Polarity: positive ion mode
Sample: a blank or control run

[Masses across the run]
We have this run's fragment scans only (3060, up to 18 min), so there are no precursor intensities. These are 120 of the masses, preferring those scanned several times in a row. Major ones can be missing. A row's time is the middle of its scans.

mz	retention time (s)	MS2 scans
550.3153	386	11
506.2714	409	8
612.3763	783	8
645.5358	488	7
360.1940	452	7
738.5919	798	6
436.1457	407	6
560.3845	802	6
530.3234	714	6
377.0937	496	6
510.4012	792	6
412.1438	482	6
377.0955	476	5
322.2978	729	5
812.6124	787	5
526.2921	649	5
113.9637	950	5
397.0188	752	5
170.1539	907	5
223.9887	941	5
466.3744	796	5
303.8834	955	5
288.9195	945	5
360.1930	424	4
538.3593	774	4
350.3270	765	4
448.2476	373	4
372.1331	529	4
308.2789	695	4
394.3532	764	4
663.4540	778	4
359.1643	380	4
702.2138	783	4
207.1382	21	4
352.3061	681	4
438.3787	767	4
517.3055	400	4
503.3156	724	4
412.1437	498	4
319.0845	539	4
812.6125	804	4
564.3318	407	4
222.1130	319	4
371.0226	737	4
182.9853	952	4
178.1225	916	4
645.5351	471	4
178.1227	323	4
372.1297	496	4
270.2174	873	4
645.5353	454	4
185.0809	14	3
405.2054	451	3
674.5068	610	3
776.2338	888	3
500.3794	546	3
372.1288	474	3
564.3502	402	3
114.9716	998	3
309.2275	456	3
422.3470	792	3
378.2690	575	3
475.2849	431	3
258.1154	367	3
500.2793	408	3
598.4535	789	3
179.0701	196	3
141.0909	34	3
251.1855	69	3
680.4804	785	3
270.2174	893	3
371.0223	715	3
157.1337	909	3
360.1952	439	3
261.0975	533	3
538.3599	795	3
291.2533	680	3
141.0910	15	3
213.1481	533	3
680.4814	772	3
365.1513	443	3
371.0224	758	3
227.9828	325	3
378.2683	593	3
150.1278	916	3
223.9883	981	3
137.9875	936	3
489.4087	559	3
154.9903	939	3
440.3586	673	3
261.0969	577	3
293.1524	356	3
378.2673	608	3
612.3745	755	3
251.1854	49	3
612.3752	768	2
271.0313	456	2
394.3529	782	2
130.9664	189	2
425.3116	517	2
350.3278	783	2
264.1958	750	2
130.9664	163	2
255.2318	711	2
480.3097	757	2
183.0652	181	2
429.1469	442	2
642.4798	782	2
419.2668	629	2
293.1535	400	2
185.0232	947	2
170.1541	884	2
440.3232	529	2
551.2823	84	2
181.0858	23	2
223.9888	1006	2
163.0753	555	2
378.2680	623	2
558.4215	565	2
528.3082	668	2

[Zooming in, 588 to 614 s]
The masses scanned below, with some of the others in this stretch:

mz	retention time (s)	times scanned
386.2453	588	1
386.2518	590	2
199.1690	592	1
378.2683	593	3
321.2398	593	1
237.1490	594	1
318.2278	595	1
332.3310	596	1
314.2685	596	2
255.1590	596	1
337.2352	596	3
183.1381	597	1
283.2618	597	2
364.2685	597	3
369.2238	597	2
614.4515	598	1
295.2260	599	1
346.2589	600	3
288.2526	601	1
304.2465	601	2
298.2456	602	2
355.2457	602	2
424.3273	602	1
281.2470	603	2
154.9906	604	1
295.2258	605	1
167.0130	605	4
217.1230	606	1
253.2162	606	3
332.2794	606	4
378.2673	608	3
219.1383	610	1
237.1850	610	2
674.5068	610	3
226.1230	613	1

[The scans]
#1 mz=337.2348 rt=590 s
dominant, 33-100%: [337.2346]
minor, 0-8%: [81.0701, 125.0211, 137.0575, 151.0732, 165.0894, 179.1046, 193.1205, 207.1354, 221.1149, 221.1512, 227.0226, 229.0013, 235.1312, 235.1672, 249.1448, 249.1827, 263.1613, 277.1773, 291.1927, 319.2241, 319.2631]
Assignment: Best ion formula, uncertain: C20H33O4+. A better scan would help confirm this.

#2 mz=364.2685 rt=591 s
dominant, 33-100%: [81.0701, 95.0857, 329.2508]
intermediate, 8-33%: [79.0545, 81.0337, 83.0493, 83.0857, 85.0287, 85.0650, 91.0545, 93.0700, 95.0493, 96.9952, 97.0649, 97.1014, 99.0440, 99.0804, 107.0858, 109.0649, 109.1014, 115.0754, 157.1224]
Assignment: Low-mass fragments fit 109.1014 C8H13+, 107.0858 C8H11+, 97.1014 C7H13+, 95.0857 C7H11+, 93.0700 C7H9+, 91.0545 C7H7+, 85.0287 C4H5O2+, 83.0857 C6H11+, 81.0701 C6H9+, 79.0545 C6H7+.

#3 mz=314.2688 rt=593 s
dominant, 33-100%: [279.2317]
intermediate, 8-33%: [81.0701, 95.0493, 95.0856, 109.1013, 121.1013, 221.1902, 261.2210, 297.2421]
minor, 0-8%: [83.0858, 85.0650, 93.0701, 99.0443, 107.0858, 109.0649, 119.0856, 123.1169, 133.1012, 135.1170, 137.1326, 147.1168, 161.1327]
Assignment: Likely formula C18H32O3 ([M+NH4]+, ion C18H36NO3+).
Chance of each structure for C18H32O3 [M+NH4]+:
CCCCCCCCCCC(=O)CCC(=O)CCC(C)=O (in silico) (0.04)
octadecane-3,6,9-trione, CCCCCCCCCC(=O)CCC(=O)CCC(=O)CC (0.03)
15,15-dimethylhexadecane-2,5,13-trione, CC(=O)CCC(=O)CCCCCCCC(=O)CC(C)(C)C (0.03)
other (0.90)
Assigned peaks:
297.2421 C18H33O3+ loss of NH3
279.2317 C18H31O2+ loss of H2O + NH3
261.2210 C18H29O+ loss of 2 H2O + NH3
221.1902 C15H25O+
161.1327 C12H17+
147.1168 C11H15+
137.1326 C10H17+
135.1170 C10H15+
133.1012 C10H13+
123.1169 C9H15+
121.1013 C9H13+
119.0856 C9H11+
109.1013 C8H13+
109.0649 C7H9O+
107.0858 C8H11+
99.0443 C5H7O2+
95.0856 C7H11+
95.0493 C6H7O+
93.0701 C7H9+
85.0650 C5H9O+
83.0858 C6H11+
81.0701 C6H9+

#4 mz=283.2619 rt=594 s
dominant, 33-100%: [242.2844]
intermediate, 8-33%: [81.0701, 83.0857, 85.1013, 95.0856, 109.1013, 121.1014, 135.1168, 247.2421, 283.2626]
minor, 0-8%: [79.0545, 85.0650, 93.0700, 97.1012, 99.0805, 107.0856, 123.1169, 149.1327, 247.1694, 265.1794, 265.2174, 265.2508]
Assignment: Likely formula C18H34O2 ([M+H]+, ion C18H35O2+).

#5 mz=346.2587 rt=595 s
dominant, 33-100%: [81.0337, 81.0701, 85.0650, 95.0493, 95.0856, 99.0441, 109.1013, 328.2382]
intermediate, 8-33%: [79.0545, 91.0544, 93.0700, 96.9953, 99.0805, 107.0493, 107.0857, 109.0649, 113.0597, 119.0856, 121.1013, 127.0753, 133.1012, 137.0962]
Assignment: Likely formula C18H32O5 ([M+NH4]+, ion C18H36NO5+).
Assigned peaks:
137.0962 C9H13O+
133.1012 C10H13+
127.0753 C7H11O2+
121.1013 C9H13+
119.0856 C9H11+
113.0597 C6H9O2+
109.1013 C8H13+
109.0649 C7H9O+
107.0857 C8H11+
107.0493 C7H7O+
99.0805 C6H11O+
99.0441 C5H7O2+
95.0856 C7H11+
95.0493 C6H7O+
93.0700 C7H9+
91.0544 C7H7+
85.0650 C5H9O+
81.0701 C6H9+
81.0337 C5H5O+
79.0545 C6H7+

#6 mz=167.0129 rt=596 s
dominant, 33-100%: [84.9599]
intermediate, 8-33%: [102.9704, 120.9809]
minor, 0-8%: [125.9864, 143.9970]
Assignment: Reads as inorganic or metal-containing ion.

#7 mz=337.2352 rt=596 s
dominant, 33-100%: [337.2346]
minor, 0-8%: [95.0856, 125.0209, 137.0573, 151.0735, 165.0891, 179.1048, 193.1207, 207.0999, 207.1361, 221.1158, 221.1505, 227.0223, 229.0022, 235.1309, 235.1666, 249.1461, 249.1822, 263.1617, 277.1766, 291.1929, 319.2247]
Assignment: Best ion formula, uncertain: C20H33O4+. A better scan would help confirm this.

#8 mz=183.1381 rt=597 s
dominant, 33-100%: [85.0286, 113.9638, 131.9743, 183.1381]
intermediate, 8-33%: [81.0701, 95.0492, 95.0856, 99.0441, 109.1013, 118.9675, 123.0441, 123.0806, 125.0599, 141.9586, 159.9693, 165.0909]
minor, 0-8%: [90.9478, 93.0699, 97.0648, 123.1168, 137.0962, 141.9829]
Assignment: Best ion formula, uncertain: C11H19O2+. Some main peaks are unassigned, so the spectrum may be mixed.

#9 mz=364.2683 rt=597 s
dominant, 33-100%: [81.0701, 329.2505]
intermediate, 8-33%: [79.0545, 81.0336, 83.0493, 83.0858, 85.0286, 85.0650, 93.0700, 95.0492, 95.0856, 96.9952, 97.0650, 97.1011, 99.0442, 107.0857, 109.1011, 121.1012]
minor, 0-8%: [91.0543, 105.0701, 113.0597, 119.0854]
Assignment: Best ion formula, uncertain: C18H38NO6+. Another ion of the same compound would help confirm this.
Assigned peaks:
121.1012 C9H13+
119.0854 C9H11+
113.0597 C6H9O2+
109.1011 C8H13+
107.0857 C8H11+
105.0701 C8H9+
99.0442 C5H7O2+
97.1011 C7H13+
97.0650 C6H9O+
95.0856 C7H11+
95.0492 C6H7O+
93.0700 C7H9+
91.0543 C7H7+
85.0650 C5H9O+
85.0286 C4H5O2+
83.0858 C6H11+
83.0493 C5H7O+
81.0701 C6H9+
81.0336 C5H5O+
79.0545 C6H7+

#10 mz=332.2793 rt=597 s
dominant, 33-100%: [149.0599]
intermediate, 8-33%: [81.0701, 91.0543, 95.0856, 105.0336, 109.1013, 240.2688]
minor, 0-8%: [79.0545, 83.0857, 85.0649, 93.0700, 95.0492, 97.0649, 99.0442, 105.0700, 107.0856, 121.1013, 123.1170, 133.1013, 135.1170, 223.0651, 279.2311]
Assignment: Likely formula C18H34O4 ([M+NH4]+, ion C18H38NO4+).
Assigned peaks:
240.2688 C16H34N+ loss of C2H4O4
135.1170 C10H15+
133.1013 C10H13+
123.1170 C9H15+
121.1013 C9H13+
109.1013 C8H13+
107.0856 C8H11+
105.0336 C7H5O+
99.0442 C5H7O2+
97.0649 C6H9O+
95.0856 C7H11+
95.0492 C6H7O+
93.0700 C7H9+
91.0543 C7H7+
85.0649 C5H9O+
83.0857 C6H11+
81.0701 C6H9+
79.0545 C6H7+

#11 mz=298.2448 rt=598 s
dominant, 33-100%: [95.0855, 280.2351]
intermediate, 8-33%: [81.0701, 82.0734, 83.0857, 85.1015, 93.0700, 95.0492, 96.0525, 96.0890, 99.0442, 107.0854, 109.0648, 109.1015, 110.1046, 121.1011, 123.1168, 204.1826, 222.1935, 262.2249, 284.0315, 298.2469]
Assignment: Neutral losses: H2O to 280.2351, 2 H2O to 262.2249. Low-mass fragments fit 93.0700 C7H9+, 85.1015 C6H13+, 83.0857 C6H11+, 81.0701 C6H9+.

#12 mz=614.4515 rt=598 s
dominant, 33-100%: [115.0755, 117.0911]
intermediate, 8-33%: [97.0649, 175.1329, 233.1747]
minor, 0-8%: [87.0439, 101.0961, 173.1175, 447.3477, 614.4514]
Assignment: Likely formula C30H60O11 ([M+NH4]+, ion C30H64NO11+). Likely class: Organooxygen compounds.
Chance of each structure for C30H60O11 [M+NH4]+:
CC(O)COC(C)COC(C)COC(C)COC(C)COC(C)COC(C)COC(C)COC(C)COCC1CO1 (in silico) (0.14)
CC(CO)OCC(C)OCC(C)OCC(C)OCC(C)OCC(C)OCC(C)OCC(C)OCC(C)OCC1CO1 (in silico) (0.03)
other (0.83)
Assigned peaks:
614.4514 C30H64NO11+ precursor
233.1747 C12H25O4+
175.1329 C9H19O3+
173.1175 C9H17O3+
117.0911 C6H13O2+
115.0755 C6H11O2+
97.0649 C6H9O+
87.0439 C4H7O2+

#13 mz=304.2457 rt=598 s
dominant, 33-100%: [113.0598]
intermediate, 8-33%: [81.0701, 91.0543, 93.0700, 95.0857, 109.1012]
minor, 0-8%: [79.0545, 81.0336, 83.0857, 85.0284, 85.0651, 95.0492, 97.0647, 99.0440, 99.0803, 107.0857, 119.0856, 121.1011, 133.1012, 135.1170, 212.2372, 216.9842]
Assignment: Low-mass fragments fit 95.0857 C7H11+, 93.0700 C7H9+, 91.0543 C7H7+, 81.0701 C6H9+, 79.0545 C6H7+. Formula candidates: C16H34NO4+ 0.22.

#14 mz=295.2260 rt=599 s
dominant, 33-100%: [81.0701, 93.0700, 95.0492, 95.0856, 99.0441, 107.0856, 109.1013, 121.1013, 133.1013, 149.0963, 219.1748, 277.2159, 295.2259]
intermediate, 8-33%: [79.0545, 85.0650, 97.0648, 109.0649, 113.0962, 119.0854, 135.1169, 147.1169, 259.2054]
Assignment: Ion formula C18H31O3+; adduct and structure open.
Assigned peaks:
295.2259 C18H31O3+ precursor
277.2159 C18H29O2+ loss of H2O
259.2054 C18H27O+ loss of 2 H2O
219.1748 C15H23O+ loss of C3H8O2
149.0963 C10H13O+
147.1169 C11H15+
135.1169 C10H15+
133.1013 C10H13+
121.1013 C9H13+
119.0854 C9H11+
113.0962 C7H13O+
109.1013 C8H13+
109.0649 C7H9O+
107.0856 C8H11+
99.0441 C5H7O2+
97.0648 C6H9O+
95.0856 C7H11+
95.0492 C6H7O+
93.0700 C7H9+
85.0650 C5H9O+
81.0701 C6H9+
79.0545 C6H7+

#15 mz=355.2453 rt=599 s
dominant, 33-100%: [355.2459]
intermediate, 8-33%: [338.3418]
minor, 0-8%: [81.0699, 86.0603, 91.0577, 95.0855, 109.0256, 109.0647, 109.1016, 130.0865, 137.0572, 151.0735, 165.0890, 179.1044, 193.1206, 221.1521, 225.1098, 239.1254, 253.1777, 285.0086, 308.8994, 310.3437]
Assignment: Best ion formula, uncertain: C18H36NaO5+. Another ion of the same compound would help confirm this.

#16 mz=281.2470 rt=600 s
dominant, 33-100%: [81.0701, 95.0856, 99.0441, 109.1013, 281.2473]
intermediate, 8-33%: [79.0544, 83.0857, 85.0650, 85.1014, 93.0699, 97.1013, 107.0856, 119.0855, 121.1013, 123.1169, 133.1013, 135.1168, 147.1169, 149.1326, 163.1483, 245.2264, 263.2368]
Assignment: Ion formula C18H33O2+; adduct and structure open. Likely class: Fatty Acyls.
Assigned peaks:
281.2473 C18H33O2+ precursor
263.2368 C18H31O+ loss of H2O
245.2264 C18H29+ loss of 2 H2O
163.1483 C12H19+
149.1326 C11H17+
147.1169 C11H15+
135.1168 C10H15+
133.1013 C10H13+
123.1169 C9H15+
121.1013 C9H13+
119.0855 C9H11+
109.1013 C8H13+
107.0856 C8H11+
99.0441 C5H7O2+
97.1013 C7H13+
95.0856 C7H11+
93.0699 C7H9+
85.1014 C6H13+
85.0650 C5H9O+
83.0857 C6H11+
81.0701 C6H9+
79.0544 C6H7+

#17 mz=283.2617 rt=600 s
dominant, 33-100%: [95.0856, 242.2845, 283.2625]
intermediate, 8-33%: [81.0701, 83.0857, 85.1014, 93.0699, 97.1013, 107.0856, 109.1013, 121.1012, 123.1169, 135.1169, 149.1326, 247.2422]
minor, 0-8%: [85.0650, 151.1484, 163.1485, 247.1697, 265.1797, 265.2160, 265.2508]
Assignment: Likely formula C18H34O2 ([M+H]+, ion C18H35O2+).
Assigned peaks:
283.2625 C18H35O2+ precursor
265.2508 C18H33O+ loss of H2O
247.2422 C18H31+ loss of 2 H2O
151.1484 C11H19+
149.1326 C11H17+
135.1169 C10H15+
123.1169 C9H15+
121.1012 C9H13+
109.1013 C8H13+
107.0856 C8H11+
97.1013 C7H13+
95.0856 C7H11+
93.0699 C7H9+
85.1014 C6H13+
85.0650 C5H9O+
83.0857 C6H11+
81.0701 C6H9+

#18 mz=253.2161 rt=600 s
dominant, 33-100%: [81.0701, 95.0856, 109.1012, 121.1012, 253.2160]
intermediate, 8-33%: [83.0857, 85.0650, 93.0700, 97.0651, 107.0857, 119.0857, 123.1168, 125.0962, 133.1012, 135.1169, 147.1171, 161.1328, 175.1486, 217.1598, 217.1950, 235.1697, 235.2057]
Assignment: Ion formula C16H29O2+; adduct and structure open.
Assigned peaks:
253.2160 C16H29O2+ precursor
235.2057 C16H27O+ loss of H2O
217.1950 C16H25+ loss of 2 H2O
175.1486 C13H19+
135.1169 C10H15+
133.1012 C10H13+
125.0962 C8H13O+
123.1168 C9H15+
121.1012 C9H13+
119.0857 C9H11+
109.1012 C8H13+
107.0857 C8H11+
97.0651 C6H9O+
95.0856 C7H11+
93.0700 C7H9+
85.0650 C5H9O+
83.0857 C6H11+
81.0701 C6H9+

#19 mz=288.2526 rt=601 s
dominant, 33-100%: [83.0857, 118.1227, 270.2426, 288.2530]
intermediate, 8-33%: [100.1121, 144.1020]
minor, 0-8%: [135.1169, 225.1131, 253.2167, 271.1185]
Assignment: Likely formula C16H33NO3 ([M+H]+, ion C16H34NO3+). Likely class: Fatty Acyls.
Assigned peaks:
288.2530 C16H34NO3+ precursor
270.2426 C16H32NO2+ loss of H2O
144.1020 C7H14NO2+
135.1169 C10H15+
118.1227 C6H16NO+
100.1121 C6H14N+
83.0857 C6H11+

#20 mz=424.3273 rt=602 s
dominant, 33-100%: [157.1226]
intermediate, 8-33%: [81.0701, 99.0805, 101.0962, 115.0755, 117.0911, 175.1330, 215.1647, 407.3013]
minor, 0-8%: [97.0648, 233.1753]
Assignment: Tentatively C=CCOCC(C)OCC(C)OCC(C)OCC(C)OCC(C)OCC(C)O (C21H42O7, [M+NH4]+). Likely class: Organooxygen compounds.
Chance of each structure for C21H42O7 [M+NH4]+:
C=CCOCC(C)OCC(C)OCC(C)OCC(C)OCC(C)OCC(C)O (0.63)
other (0.37)
Assigned peaks:
407.3013 C21H43O7+ loss of NH3
215.1647 C12H23O3+
175.1330 C9H19O3+
157.1226 C9H17O2+
117.0911 C6H13O2+
115.0755 C6H11O2+
101.0962 C6H13O+
99.0805 C6H11O+
97.0648 C6H9O+
81.0701 C6H9+

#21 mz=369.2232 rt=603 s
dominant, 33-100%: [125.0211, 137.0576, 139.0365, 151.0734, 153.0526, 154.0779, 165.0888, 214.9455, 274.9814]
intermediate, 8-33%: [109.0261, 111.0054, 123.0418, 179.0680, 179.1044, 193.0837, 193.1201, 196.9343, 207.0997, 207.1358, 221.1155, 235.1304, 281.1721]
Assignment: No annotation.

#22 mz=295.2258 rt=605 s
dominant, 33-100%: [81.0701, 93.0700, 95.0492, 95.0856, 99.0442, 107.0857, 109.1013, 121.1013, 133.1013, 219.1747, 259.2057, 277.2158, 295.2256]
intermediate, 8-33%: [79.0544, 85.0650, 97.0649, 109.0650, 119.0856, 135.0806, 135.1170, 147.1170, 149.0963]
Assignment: Ion formula C18H31O3+; adduct and structure open.
Assigned peaks:
295.2256 C18H31O3+ precursor
277.2158 C18H29O2+ loss of H2O
259.2057 C18H27O+ loss of 2 H2O
219.1747 C15H23O+ loss of C3H8O2
149.0963 C10H13O+
147.1170 C11H15+
135.1170 C10H15+
135.0806 C9H11O+
133.1013 C10H13+
121.1013 C9H13+
119.0856 C9H11+
109.1013 C8H13+
109.0650 C7H9O+
107.0857 C8H11+
99.0442 C5H7O2+
97.0649 C6H9O+
95.0856 C7H11+
95.0492 C6H7O+
93.0700 C7H9+
85.0650 C5H9O+
81.0701 C6H9+
79.0544 C6H7+

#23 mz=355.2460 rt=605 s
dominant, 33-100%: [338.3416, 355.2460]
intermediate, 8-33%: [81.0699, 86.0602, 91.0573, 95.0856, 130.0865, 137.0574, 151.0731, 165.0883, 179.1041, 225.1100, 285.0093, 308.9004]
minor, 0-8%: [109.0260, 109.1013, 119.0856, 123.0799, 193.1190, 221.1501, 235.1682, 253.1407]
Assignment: Ion formula C20H35O5+; adduct and structure open. A better scan would help confirm this. Some main peaks are unassigned, so the spectrum may be mixed.

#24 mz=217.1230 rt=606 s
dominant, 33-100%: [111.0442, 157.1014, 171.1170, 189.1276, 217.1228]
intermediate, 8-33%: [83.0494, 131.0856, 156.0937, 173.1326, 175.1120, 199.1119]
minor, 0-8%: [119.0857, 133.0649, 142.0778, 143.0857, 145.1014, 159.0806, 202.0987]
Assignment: Ion formula C14H17O2+; adduct and structure open.
Assigned peaks:
217.1228 C14H17O2+ precursor
199.1119 C14H15O+ loss of H2O
189.1276 C13H17O+ loss of CO
175.1120 C12H15O+ loss of C2H2O
173.1326 C13H17+ loss of CO2
171.1170 C13H15+ loss of CH2O2
159.0806 C11H11O+ loss of C3H6O
157.1014 C12H13+ loss of C2H4O2
131.0856 C10H11+ loss of C4H6O2
111.0442 C6H7O2+
83.0494 C5H7O+

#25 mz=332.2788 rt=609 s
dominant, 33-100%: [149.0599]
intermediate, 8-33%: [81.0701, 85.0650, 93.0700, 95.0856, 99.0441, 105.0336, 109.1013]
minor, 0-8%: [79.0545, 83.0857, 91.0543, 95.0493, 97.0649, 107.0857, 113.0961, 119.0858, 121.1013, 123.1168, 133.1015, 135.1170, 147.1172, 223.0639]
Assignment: Likely formula C18H34O4 ([M+NH4]+, ion C18H38NO4+).

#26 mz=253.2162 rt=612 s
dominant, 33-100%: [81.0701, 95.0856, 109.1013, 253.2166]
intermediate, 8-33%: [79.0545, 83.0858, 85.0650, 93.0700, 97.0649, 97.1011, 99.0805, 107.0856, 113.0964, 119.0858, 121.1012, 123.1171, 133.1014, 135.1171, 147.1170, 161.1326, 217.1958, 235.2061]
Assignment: Ion formula C16H29O2+; adduct and structure open.
Assigned peaks:
253.2166 C16H29O2+ precursor
235.2061 C16H27O+ loss of H2O
217.1958 C16H25+ loss of 2 H2O
135.1171 C10H15+
133.1014 C10H13+
123.1171 C9H15+
121.1012 C9H13+
119.0858 C9H11+
113.0964 C7H13O+
109.1013 C8H13+
107.0856 C8H11+
99.0805 C6H11O+
97.1011 C7H13+
97.0649 C6H9O+
95.0856 C7H11+
93.0700 C7H9+
85.0650 C5H9O+
83.0858 C6H11+
81.0701 C6H9+
79.0545 C6H7+

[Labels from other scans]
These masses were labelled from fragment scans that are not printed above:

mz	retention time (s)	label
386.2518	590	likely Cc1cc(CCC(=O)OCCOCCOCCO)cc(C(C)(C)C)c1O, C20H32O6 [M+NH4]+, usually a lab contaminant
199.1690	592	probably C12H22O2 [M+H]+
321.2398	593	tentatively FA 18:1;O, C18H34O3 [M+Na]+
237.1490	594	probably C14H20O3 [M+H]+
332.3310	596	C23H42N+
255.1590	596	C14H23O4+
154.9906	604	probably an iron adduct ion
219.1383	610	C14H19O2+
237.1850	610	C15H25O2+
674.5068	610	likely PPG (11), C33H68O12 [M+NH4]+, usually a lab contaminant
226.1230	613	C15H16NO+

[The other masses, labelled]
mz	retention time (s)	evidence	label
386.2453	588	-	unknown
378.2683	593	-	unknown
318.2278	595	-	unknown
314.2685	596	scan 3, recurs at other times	probably C18H32O3 [M+NH4]+ (perhaps background, or a peak's tail)
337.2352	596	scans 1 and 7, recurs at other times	tentatively C20H33O4+ (perhaps background, or a peak's tail)
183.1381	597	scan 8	tentatively C11H19O2+ (the spectrum may be mixed)
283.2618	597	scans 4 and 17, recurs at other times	probably C18H34O2 [M+H]+ (perhaps background, or a peak's tail)
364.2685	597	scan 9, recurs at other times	tentatively C18H38NO6+ (perhaps background, or a peak's tail)
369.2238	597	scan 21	unknown
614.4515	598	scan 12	probably C30H60O11 [M+NH4]+
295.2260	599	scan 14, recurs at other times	C18H31O3+ (perhaps background, or a peak's tail)
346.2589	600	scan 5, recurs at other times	probably C18H32O5 [M+NH4]+ (perhaps background, or a peak's tail)
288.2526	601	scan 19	probably C16H33NO3 [M+H]+
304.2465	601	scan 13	unknown
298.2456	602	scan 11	unknown
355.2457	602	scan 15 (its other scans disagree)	tentatively C18H36NaO5+
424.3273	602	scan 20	tentatively C=CCOCC(C)OCC(C)OCC(C)OCC(C)OCC(C)OCC(C)O, C21H42O7 [M+NH4]+, usually a lab contaminant
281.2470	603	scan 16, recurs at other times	C18H33O2+ (perhaps background, or a peak's tail)
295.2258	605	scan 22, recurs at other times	C18H31O3+ (perhaps background, or a peak's tail)
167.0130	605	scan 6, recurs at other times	probably an inorganic or metal-containing ion (perhaps background, or a peak's tail)
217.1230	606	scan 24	C14H17O2+
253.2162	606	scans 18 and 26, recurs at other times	C16H29O2+ (perhaps background, or a peak's tail)
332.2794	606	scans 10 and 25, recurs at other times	probably C18H34O4 [M+NH4]+ (perhaps background, or a peak's tail)
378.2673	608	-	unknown